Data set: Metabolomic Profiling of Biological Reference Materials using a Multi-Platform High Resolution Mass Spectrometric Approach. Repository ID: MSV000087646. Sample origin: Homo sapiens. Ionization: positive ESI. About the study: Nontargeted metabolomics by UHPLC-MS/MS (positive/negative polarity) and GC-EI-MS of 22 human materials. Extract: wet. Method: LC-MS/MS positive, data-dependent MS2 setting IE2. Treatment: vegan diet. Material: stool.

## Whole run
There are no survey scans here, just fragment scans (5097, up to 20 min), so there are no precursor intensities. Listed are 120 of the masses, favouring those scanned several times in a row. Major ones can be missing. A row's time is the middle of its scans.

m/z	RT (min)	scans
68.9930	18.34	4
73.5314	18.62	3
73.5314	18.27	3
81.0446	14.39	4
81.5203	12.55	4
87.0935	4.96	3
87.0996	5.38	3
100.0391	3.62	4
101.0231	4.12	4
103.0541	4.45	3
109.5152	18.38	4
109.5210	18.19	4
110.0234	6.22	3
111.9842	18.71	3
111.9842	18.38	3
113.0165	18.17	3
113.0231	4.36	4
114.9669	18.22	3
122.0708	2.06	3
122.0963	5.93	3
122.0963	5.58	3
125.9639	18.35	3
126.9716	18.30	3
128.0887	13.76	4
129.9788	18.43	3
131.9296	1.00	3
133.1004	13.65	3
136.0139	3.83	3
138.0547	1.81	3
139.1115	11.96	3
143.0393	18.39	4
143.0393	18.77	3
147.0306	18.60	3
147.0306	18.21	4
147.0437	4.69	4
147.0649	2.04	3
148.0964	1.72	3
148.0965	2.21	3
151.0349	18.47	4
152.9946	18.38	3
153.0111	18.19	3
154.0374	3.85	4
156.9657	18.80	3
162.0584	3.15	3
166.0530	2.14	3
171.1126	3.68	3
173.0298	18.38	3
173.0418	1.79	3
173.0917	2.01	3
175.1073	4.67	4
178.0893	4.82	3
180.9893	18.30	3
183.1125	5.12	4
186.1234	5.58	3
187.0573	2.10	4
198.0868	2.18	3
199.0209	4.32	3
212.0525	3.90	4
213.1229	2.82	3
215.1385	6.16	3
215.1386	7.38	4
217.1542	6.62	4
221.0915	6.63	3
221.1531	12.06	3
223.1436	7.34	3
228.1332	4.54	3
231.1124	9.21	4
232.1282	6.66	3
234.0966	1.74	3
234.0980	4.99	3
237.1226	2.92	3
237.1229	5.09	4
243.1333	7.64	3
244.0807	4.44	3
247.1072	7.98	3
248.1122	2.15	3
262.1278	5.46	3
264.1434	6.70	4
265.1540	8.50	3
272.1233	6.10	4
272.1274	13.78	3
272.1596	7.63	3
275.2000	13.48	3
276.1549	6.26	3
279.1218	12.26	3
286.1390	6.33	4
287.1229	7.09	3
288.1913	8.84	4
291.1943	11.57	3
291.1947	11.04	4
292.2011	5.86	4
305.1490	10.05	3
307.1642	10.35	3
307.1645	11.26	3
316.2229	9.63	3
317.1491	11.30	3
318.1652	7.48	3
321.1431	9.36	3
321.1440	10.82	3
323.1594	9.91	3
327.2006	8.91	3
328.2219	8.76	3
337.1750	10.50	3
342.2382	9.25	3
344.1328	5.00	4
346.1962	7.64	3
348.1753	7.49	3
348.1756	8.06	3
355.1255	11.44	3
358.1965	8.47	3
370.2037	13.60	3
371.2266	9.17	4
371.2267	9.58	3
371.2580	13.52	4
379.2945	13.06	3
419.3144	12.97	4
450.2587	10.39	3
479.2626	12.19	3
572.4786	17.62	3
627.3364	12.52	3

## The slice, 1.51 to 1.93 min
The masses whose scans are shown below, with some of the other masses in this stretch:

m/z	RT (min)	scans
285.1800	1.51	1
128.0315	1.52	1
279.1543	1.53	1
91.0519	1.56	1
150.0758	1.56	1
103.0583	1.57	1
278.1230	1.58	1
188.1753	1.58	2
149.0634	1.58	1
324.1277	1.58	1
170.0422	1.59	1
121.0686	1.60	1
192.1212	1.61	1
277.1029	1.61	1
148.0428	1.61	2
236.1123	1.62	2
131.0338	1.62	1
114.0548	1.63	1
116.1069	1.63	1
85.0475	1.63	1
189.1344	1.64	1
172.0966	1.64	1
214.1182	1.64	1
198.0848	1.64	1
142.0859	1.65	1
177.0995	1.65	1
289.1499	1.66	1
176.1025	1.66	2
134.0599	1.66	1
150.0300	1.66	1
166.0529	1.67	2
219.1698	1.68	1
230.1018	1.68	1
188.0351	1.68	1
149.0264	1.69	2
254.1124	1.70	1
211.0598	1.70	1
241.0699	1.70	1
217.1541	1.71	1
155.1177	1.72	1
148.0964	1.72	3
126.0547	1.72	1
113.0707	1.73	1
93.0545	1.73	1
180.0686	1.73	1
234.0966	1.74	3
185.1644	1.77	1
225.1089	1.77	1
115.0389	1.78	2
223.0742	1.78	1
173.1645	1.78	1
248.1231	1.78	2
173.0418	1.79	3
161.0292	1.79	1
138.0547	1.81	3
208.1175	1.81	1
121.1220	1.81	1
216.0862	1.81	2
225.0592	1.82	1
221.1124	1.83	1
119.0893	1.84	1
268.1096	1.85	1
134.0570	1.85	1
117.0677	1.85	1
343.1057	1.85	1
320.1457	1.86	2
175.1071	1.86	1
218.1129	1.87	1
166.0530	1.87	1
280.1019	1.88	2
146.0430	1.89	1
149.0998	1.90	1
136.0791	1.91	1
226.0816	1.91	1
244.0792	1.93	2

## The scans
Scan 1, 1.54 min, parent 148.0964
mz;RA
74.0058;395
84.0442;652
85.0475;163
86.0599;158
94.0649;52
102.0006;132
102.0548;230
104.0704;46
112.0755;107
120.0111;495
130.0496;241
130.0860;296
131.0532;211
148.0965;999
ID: Ion formula C6H14NO3+; adduct and structure open.

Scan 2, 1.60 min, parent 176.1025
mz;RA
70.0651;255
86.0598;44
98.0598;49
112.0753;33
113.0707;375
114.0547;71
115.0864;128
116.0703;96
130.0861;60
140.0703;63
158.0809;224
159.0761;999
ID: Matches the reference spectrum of Citrulline. Formula C6H13N3O3, ion [M+H]+, structure C(N)(CCCNC(N)=O)C(=O)O.
Assigned peaks:
- 159.0761 C6H11N2O3+ loss of NH3
- 116.0703 C5H10NO2+ from *CCCC(N)C(=O)O
- 115.0864 C5H11N2O+ loss of CH3NO2
- 114.0547 C5H8NO2+ loss of CH6N2O
- 113.0707 C5H9N2O+ loss of CH5NO2
- 86.0598 C4H8NO+ loss of C2H6N2O2
- 70.0651 C4H8N+ loss of C2H6N2O3

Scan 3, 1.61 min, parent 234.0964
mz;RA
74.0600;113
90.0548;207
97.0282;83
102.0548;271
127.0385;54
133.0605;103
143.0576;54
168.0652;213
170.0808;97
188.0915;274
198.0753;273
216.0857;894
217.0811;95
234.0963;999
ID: Ion formula C9H16NO6+; adduct and structure open.
Assigned peaks:
- 234.0963 C9H16NO6+ precursor
- 216.0857 C9H14NO5+ loss of H2O
- 198.0753 C9H12NO4+ loss of 2 H2O
- 188.0915 C8H14NO4+ loss of CH2O2
- 170.0808 C8H12NO3+ loss of CH2O2 + H2O
- 168.0652 C8H10NO3+
- 127.0385 C6H7O3+ loss of C3H9NO3
- 102.0548 C4H8NO2+ loss of C5H8O4
- 97.0282 C5H5O2+ loss of C4H11NO4
- 90.0548 C3H8NO2+ loss of C6H8O4
- 74.0600 C3H8NO+ loss of C6H8O5

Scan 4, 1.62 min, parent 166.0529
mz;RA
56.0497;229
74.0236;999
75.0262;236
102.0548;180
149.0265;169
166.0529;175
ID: [M+H]+ of Methionine sulfoxide (C5H11NO3S); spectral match. OC(=O)C(N)CCS(C)=O.
Assigned peaks:
- 166.0529 C5H12NO3S+ precursor
- 149.0265 C5H9O3S+ loss of NH3
- 102.0548 C4H8NO2+ from *CCC(N)C(=O)O
- 74.0236 C2H4NO2+ loss of C3H8OS
- 56.0497 C3H6N+ loss of C2H6O3S

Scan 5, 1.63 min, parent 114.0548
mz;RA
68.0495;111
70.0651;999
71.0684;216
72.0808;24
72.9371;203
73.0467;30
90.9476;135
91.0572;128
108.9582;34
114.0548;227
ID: Ion formula C5H8NO2+; adduct and structure open. Possibly formed in the source.
Assigned peaks:
- 114.0548 C5H8NO2+ precursor
- 70.0651 C4H8N+ loss of CO2
- 68.0495 C4H6N+ loss of CH2O2

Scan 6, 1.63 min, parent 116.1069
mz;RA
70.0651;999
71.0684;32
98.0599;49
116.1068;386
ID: Ion formula C6H14NO+; adduct and structure open.
Assigned peaks:
- 116.1068 C6H14NO+ precursor
- 70.0651 C4H8N+ loss of C2H6O

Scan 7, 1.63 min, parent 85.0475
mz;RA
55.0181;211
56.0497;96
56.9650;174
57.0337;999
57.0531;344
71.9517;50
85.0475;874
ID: Losses from the precursor: CO to 57.0531.

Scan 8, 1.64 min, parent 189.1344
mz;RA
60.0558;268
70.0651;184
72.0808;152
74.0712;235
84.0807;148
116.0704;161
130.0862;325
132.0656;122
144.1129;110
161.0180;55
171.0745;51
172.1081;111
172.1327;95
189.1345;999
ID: Likely formula C7H16N4O2 ([M+H]+, ion C7H17N4O2+).
Assigned peaks:
- 189.1345 C7H17N4O2+ precursor
- 172.1081 C7H14N3O2+ loss of NH3
- 144.1129 C6H14N3O+ loss of CH3NO
- 130.0862 C6H12NO2+ loss of CH5N3
- 116.0704 C5H10NO2+ loss of C2H7N3
- 84.0807 C5H10N+ loss of C2H7N3O2
- 72.0808 C4H10N+ loss of C3H7N3O2
- 70.0651 C4H8N+ loss of C3H9N3O2
Chance of each structure for C7H16N4O2 [M+H]+:
- 0.44 Targinine, CNC(=N)NCCCC(N)C(=O)O
- 0.03 N(5)-methyl-arginine, CN(CCCC(N)C(=O)O)C(=N)N
- 0.53 not listed

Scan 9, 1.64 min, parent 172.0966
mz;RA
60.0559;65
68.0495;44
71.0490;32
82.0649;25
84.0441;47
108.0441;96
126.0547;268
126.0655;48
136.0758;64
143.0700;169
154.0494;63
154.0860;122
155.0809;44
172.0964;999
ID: Ion formula C8H14NO3+; adduct and structure open.
Assigned peaks:
- 172.0964 C8H14NO3+ precursor
- 154.0860 C8H12NO2+ loss of H2O
- 143.0700 C7H11O3+ loss of CH3N
- 136.0758 C8H10NO+ loss of 2 H2O
- 126.0547 C6H8NO2+ loss of C2H6O
- 108.0441 C6H6NO+
- 84.0441 C4H6NO+ loss of C4H8O2
- 82.0649 C5H8N+ loss of C3H6O3
- 71.0490 C4H7O+ loss of C4H7NO2
- 68.0495 C4H6N+ loss of C4H8O3

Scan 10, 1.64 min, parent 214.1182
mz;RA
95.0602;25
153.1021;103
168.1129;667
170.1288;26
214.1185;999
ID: Likely formula C9H15N3O3 ([M+H]+, ion C9H16N3O3+).
Assigned peaks:
- 214.1185 C9H16N3O3+ precursor
- 168.1129 C8H14N3O+ loss of CH2O2
- 153.1021 C8H13N2O+ loss of CH3NO2
Chance of each structure for C9H15N3O3 [M+H]+:
- 0.14 2-amino-3-[1-(2-hydroxypropyl)imidazol-4-yl]propanoic acid, CC(O)Cn1cnc(CC(N)C(=O)O)c1
- 0.04 2-amino-3-[3-(2-hydroxypropyl)imidazol-4-yl]propanoic acid, CC(O)Cn1cncc1CC(N)C(=O)O
- 0.82 not listed

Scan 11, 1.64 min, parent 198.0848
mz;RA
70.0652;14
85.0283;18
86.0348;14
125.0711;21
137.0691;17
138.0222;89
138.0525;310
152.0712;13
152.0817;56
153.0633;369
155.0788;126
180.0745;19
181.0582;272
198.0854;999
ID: Elutes with scan 2, and together they fit one molecule, C6H13N3O3, as [M+H]+ there and [M+Na]+ here. [M+Na]+ of Citrulline (C6H13N3O3); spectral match. NC(=O)NCCCC(N)C(=O)O.
Assigned peaks:
- 198.0854 C6H13N3NaO3+ precursor
- 181.0582 C6H10N2NaO3+ loss of NH3
- 180.0745 C6H11N3NaO2+ loss of H2O
- 155.0788 C5H12N2NaO2+ loss of HNCO
- 153.0633 C5H10N2NaO2+ loss of CH3NO
- 138.0525 C5H9NNaO2+ loss of CH4N2O
- 137.0691 C5H10N2NaO+ loss of CH3NO2

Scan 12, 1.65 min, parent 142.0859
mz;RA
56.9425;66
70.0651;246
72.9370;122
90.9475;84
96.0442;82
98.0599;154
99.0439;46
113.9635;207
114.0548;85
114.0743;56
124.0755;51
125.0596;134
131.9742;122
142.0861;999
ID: Ion formula C7H12NO2+; adduct and structure open.
Assigned peaks:
- 142.0861 C7H12NO2+ precursor
- 125.0596 C7H9O2+ loss of NH3
- 124.0755 C7H10NO+ loss of H2O
- 114.0548 C5H8NO2+ loss of C2H4
- 99.0439 C5H7O2+ loss of C2H5N
- 98.0599 C5H8NO+ loss of C2H4O
- 96.0442 C5H6NO+ loss of C2H6O
- 70.0651 C4H8N+ loss of C3H4O2
Chance of each structure:
- 0.11 Icofungipen, C=C1CC(N)C(C(=O)O)C1 as [M+H]+
- 0.09 8-azabicyclo[3.2.1]octane-1,2,7-triol, OC1CCC2CC(O)C1(O)N2 as [M+H-H2O]+
- 0.80 not listed

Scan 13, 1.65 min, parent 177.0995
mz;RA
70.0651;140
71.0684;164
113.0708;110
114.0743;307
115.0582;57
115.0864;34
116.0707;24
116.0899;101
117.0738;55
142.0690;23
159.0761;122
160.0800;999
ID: Ion formula C8H14N2NaO+; adduct and structure open. Another ion of the same compound would help confirm this. Some main peaks are unassigned, so the spectrum may be mixed.

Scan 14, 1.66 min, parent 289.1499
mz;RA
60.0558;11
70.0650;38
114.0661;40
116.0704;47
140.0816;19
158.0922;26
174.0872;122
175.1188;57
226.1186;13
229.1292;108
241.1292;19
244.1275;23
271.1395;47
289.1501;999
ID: Likely formula C11H20N4O5 ([M+H]+, ion C11H21N4O5+). A better scan would help confirm this.
Assigned peaks:
- 289.1501 C11H21N4O5+ precursor
- 271.1395 C11H19N4O4+ loss of H2O
- 241.1292 C10H17N4O3+ loss of CH4O2
- 229.1292 C9H17N4O3+ loss of C2H4O2
- 226.1186 C10H16N3O3+ loss of CH5NO2
- 175.1188 C6H15N4O2+ loss of C5H6O3
- 174.0872 C6H12N3O3+ loss of C5H9NO2
- 158.0922 C6H12N3O2+ loss of C5H9NO3
- 140.0816 C6H10N3O+ loss of C5H11NO4
- 116.0704 C5H10NO2+ loss of C6H11N3O3
- 114.0661 C4H8N3O+ loss of C7H13NO4
- 70.0650 C4H8N+
Chance of each structure for C11H20N4O5 [M+H]+:
- 0.39 NC(CCCN=C1NC(=O)C(CC(O)CO)N1)C(=O)O
- 0.05 CC1(C(O)CO)NC(=NCCCC(N)C(=O)O)NC1=O
- 0.56 not listed

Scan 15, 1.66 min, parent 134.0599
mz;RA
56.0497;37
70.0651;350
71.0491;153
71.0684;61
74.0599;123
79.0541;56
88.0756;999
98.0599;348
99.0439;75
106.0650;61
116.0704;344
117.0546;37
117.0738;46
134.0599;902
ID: Best ion formula, uncertain: C8H8NO+.

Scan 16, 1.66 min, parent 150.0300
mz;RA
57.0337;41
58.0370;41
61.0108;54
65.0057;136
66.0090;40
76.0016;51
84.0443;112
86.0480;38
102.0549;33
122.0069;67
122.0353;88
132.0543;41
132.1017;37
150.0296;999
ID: Best ion formula, uncertain: C5H9O3S+. What was isolated is the M+1 isotope of that ion.

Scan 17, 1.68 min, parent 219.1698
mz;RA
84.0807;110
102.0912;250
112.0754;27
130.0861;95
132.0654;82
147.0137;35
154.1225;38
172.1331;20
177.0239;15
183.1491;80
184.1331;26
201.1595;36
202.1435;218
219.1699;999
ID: Ion formula C10H23N2O3+; adduct and structure open.
Assigned peaks:
- 219.1699 C10H23N2O3+ precursor
- 202.1435 C10H20NO3+ loss of NH3
- 201.1595 C10H21N2O2+ loss of H2O
- 184.1331 C10H18NO2+ loss of H2O + NH3
- 183.1491 C10H19N2O+ loss of 2 H2O
- 172.1331 C9H18NO2+ loss of CH5NO
- 154.1225 C9H16NO+
- 132.0654 C5H10NO3+ loss of C5H13N
- 130.0861 C6H12NO2+ loss of C4H11NO
- 112.0754 C6H10NO+
- 102.0912 C5H12NO+ loss of C5H11NO2
- 84.0807 C5H10N+ loss of C5H13NO3

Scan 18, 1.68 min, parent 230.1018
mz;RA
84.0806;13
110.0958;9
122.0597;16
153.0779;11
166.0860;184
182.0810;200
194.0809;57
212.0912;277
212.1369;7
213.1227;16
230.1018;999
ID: Likely formula C10H15NO5 ([M+H]+, ion C10H16NO5+).
Assigned peaks:
- 230.1018 C10H16NO5+ precursor
- 212.0912 C10H14NO4+ loss of H2O
- 194.0809 C10H12NO3+ loss of 2 H2O
- 182.0810 C9H12NO3+ loss of CH4O2
- 166.0860 C9H12NO2+ loss of CH2O2 + H2O
- 122.0597 C7H8NO+ loss of C3H8O4
- 84.0806 C5H10N+ loss of C5H6O5
Chance of each structure for C10H15NO5 [M+H]+:
- 0.10 CC1OC(=O)C2(CO)N(C)C(=O)C(C)C12O
- 0.09 Cc1ncc(CO)c(C(O)C(O)CO)c1O
- 0.81 not listed

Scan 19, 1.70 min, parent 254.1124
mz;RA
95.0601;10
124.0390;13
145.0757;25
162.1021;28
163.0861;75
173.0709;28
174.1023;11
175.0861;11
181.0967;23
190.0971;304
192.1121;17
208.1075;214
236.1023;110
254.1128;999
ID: Likely formula C11H15N3O4 ([M+H]+, ion C11H16N3O4+). Class: Carboxylic acids and derivatives.
Assigned peaks:
- 254.1128 C11H16N3O4+ precursor
- 236.1023 C11H14N3O3+ loss of H2O
- 208.1075 C10H14N3O2+ loss of CH2O2
- 192.1121 C10H14N3O+ loss of CH2O3
- 190.0971 C10H12N3O+ loss of CH2O2 + H2O
- 181.0967 C9H13N2O2+ loss of C2H3NO2
- 173.0709 C10H9N2O+
- 163.0861 C9H11N2O+ loss of C2H5NO3
- 162.1021 C9H12N3+ loss of C2H4O4
- 145.0757 C9H9N2+ loss of C2H7NO4
- 124.0390 C6H6NO2+ loss of C5H10N2O2

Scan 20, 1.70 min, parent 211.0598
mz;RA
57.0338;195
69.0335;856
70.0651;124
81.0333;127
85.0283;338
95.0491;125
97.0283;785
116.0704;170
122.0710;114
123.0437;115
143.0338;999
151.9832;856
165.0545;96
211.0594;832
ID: Low-mass fragments fit 143.0338 C6H7O4+, 123.0437 C7H7O2+, 97.0283 C5H5O2+, 95.0491 C6H7O+, 85.0283 C4H5O2+, 81.0333 C5H5O+, 69.0335 C4H5O+, 57.0338 C3H5O+.

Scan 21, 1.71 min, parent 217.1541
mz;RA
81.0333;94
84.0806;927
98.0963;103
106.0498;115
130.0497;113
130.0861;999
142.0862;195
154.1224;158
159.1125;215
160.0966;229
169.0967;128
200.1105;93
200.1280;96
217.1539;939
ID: Likely formula C10H20N2O3 ([M+H]+, ion C10H21N2O3+).
Assigned peaks:
- 217.1539 C10H21N2O3+ precursor
- 200.1280 C10H18NO3+ loss of NH3
- 169.0967 C8H13N2O2+
- 160.0966 C7H14NO3+ loss of C3H7N
- 159.1125 C7H15N2O2+ loss of C3H6O
- 154.1224 C9H16NO+ loss of CH5NO2
- 142.0862 C7H12NO2+ loss of C3H9NO
- 130.0861 C6H12NO2+ loss of C4H9NO
- 130.0497 C5H8NO3+ loss of C5H13N
- 106.0498 C3H8NO3+ loss of C7H13N
- 98.0963 C6H12N+ loss of C4H9NO3
- 84.0806 C5H10N+ loss of C5H11NO3
- 81.0333 C5H5O+
Chance of each structure for C10H20N2O3 [M+H]+:
- 0.13 CC(=O)CCNCCCCC(N)C(=O)O (in silico)
- 0.07 Lys-C4:0, CCCC(=O)NC(CCCCN)C(=O)O
- 0.80 not listed

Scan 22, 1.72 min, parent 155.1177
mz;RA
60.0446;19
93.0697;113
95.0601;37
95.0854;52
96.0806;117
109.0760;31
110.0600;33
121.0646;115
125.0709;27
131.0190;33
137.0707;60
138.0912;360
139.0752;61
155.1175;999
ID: Ion formula C8H15N2O+; adduct and structure open.
Assigned peaks:
- 155.1175 C8H15N2O+ precursor
- 138.0912 C8H12NO+ loss of NH3
- 125.0709 C6H9N2O+ loss of C2H6
- 110.0600 C6H8NO+ loss of C2H7N
- 109.0760 C6H9N2+ loss of C2H6O
- 96.0806 C6H10N+ loss of C2H5NO
- 95.0854 C7H11+ loss of CH4N2O
- 95.0601 C5H7N2+ loss of C3H8O
- 93.0697 C7H9+ loss of CH6N2O
- 60.0446 C2H6NO+ loss of C6H9N

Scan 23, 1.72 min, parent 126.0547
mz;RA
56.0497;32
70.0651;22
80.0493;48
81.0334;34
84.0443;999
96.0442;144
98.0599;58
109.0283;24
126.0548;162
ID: Ion formula C6H8NO2+; adduct and structure open.
Assigned peaks:
- 126.0548 C6H8NO2+ precursor
- 98.0599 C5H8NO+ loss of CO
- 96.0442 C5H6NO+ loss of CH2O
- 84.0443 C4H6NO+ loss of C2H2O
- 80.0493 C5H6N+ loss of CH2O2

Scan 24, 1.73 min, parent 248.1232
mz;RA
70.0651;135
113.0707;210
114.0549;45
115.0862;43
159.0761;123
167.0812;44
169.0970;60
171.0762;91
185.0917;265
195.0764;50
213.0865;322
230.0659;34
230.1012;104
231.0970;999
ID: Likely formula C9H17N3O5 ([M+H]+, ion C9H18N3O5+).
Assigned peaks:
- 231.0970 C9H15N2O5+ loss of NH3
- 213.0865 C9H13N2O4+ loss of H2O + NH3
- 195.0764 C9H11N2O3+ loss of 2 H2O + NH3
- 185.0917 C8H13N2O3+ loss of CH5NO2
- 171.0762 C7H11N2O3+ loss of C2H7NO2
- 169.0970 C8H13N2O2+ loss of CH5NO3
- 167.0812 C8H11N2O2+
- 159.0761 C6H11N2O3+ loss of C3H7NO2
- 115.0862 C5H11N2O+ loss of C4H7NO4
- 114.0549 C5H8NO2+ loss of C4H10N2O3
- 113.0707 C5H9N2O+ loss of C4H9NO4
- 70.0651 C4H8N+ loss of C5H10N2O5

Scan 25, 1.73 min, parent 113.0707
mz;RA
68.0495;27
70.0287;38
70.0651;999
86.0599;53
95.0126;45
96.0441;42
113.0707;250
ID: Ion formula C5H9N2O+; adduct and structure open. Possibly formed in the source.
Assigned peaks:
- 113.0707 C5H9N2O+ precursor
- 96.0441 C5H6NO+ loss of NH3
- 86.0599 C4H8NO+ loss of HCN
- 70.0651 C4H8N+ loss of HNCO

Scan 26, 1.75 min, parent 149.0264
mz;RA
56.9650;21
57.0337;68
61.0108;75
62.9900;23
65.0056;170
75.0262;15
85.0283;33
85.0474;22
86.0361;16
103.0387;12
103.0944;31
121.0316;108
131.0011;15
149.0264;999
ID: Elutes with scan 4, and together they fit one molecule, C5H11NO3S, as [M+H]+ there and [M+H-NH3]+ here. That would make the ion C5H9O3S+.
Assigned peaks:
- 149.0264 C5H9O3S+ precursor
- 121.0316 C4H9O2S+ loss of CO
- 103.0387 C4H7O3+ loss of CH2S
- 85.0283 C4H5O2+ loss of CH4OS
- 75.0262 C3H7S+ loss of C2H2O3
- 65.0056 CH5OS+ loss of C4H4O2
- 62.9900 CH3OS+ loss of C4H6O2
- 61.0108 C2H5S+ loss of C3H4O3
- 57.0337 C3H5O+ loss of C2H4O2S

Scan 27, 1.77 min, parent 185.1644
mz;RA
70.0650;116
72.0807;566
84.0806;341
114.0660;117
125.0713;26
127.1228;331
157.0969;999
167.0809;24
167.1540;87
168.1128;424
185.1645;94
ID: Best ion formula, uncertain: C10H21N2O+.

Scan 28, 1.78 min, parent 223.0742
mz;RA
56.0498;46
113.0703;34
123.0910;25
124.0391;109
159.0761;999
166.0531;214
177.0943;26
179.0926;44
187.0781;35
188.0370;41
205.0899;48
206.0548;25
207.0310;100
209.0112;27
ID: Likely formula C7H14N2O4S ([M+H]+, ion C7H15N2O4S+). Class: Carboxylic acids and derivatives.
Assigned peaks:
- 188.0370 C7H10NO3S+ loss of H2O + NH3
- 166.0531 C5H12NO3S+ loss of C2H3NO
- 159.0761 C6H11N2O3+ loss of CH4OS
- 124.0391 C6H6NO2+
- 56.0498 C3H6N+ loss of C4H9NO4S
Chance of each structure for C7H14N2O4S [M+H]+:
- 0.08 CS(=O)CCC(NC(=O)CN)C(=O)O (in silico)
- 0.07 2-[[(2S)-2-amino-4-methylsulfinylbutanoyl]amino]acetic acid, CS(=O)CCC(N)C(=O)NCC(=O)O (in silico)
- 0.85 not listed

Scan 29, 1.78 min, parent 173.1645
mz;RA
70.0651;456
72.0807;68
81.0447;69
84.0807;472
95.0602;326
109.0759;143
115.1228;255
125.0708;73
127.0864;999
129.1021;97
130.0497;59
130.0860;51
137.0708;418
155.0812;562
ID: Best ion formula, uncertain: C9H21N2O+.

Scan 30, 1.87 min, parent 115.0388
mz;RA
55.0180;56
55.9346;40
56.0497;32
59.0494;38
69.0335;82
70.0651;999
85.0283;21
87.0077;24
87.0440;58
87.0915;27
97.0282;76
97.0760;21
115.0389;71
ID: Low-mass fragments fit 97.0282 C5H5O2+, 87.0440 C4H7O2+, 69.0335 C4H5O+, 55.0180 C3H3O+.

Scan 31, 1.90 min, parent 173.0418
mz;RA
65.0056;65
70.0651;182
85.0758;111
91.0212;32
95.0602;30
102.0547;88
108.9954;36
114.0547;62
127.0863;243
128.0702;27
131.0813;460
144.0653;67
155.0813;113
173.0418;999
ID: Unassigned.

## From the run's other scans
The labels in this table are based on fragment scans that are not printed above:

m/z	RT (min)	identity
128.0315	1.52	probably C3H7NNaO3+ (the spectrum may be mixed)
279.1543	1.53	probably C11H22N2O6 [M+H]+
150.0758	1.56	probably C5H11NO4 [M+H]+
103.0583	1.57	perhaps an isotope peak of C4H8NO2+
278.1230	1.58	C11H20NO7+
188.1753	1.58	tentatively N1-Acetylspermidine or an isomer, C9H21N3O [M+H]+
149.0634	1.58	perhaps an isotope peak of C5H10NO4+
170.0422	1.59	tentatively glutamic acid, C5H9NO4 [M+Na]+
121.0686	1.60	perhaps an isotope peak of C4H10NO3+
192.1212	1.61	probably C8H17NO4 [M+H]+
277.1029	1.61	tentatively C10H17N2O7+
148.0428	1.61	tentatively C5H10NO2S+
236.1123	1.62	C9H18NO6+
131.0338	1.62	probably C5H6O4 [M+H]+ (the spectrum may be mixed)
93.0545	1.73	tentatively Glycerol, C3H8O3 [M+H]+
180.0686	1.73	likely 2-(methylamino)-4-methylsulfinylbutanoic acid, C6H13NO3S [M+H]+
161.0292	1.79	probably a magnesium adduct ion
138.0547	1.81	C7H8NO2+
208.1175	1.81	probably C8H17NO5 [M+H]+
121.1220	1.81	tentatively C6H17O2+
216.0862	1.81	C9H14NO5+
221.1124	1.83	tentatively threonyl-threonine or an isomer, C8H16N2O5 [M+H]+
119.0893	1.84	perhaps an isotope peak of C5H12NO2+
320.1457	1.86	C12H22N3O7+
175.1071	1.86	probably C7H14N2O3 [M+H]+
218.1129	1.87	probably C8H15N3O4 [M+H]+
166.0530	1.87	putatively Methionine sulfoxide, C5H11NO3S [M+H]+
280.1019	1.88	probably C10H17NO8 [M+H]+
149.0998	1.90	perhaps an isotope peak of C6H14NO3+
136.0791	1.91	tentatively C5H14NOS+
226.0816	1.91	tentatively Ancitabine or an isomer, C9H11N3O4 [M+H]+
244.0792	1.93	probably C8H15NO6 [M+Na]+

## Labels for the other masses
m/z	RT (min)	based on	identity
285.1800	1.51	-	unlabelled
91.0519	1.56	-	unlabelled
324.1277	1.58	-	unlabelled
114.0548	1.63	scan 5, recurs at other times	probably C5H8NO2+ (perhaps background, or a peak's tail)
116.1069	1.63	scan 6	C6H14NO+
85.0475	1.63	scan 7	unlabelled
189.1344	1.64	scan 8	probably C7H16N4O2 [M+H]+
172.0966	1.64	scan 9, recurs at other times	C8H14NO3+ (perhaps background, or a peak's tail)
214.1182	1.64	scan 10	probably C9H15N3O3 [M+H]+
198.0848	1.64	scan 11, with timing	probably [M+Na]+ of the molecule that gives 176.1025 (putatively Citrulline)
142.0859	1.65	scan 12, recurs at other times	C7H12NO2+ (perhaps background, or a peak's tail)
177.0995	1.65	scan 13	probably C8H14N2NaO+ (the spectrum may be mixed)
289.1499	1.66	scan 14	probably C11H20N4O5 [M+H]+
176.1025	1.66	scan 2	putatively Citrulline, C6H13N3O3 [M+H]+
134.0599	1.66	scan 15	tentatively C8H8NO+
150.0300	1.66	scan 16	perhaps an isotope peak of C5H9O3S+
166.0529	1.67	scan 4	putatively Methionine sulfoxide, C5H11NO3S [M+H]+
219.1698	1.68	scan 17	C10H23N2O3+
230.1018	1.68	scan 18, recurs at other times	probably C10H15NO5 [M+H]+ (perhaps background, or a peak's tail)
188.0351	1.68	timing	probably [M+Na]+ of the molecule that gives 166.0529 (putatively Methionine sulfoxide)
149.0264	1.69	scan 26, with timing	probably [M+H-NH3]+ of the molecule that gives 166.0529 (putatively Methionine sulfoxide)
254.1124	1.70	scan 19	probably C11H15N3O4 [M+H]+
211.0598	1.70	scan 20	unlabelled
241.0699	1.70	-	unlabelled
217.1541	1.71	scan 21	probably C10H20N2O3 [M+H]+
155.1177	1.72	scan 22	C8H15N2O+
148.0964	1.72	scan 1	probably C6H14NO3+
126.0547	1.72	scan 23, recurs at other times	C6H8NO2+ (perhaps background, or a peak's tail)
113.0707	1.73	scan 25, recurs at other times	C5H9N2O+ (perhaps background, or a peak's tail)
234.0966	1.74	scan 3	C9H16NO6+
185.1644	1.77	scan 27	tentatively C10H21N2O+
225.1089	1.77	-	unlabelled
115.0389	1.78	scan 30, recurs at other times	unlabelled (perhaps background, or a peak's tail)
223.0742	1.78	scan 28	probably C7H14N2O4S [M+H]+
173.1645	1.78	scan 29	tentatively C9H21N2O+
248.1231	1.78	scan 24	probably C9H17N3O5 [M+H]+
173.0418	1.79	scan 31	unlabelled
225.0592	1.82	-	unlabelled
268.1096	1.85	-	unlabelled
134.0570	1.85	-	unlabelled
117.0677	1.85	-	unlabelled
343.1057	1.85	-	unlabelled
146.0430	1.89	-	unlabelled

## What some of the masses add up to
- At 1.66 min, 2 masses probably come from one molecule, putatively Citrulline (C6H13N3O3): 176.1025 [M+H]+ and 198.0848 [M+Na]+.
- At 1.67 min, 3 masses probably come from one molecule, putatively Methionine sulfoxide (C5H11NO3S): 166.0529 [M+H]+, 188.0351 [M+Na]+ and 149.0264 [M+H-NH3]+.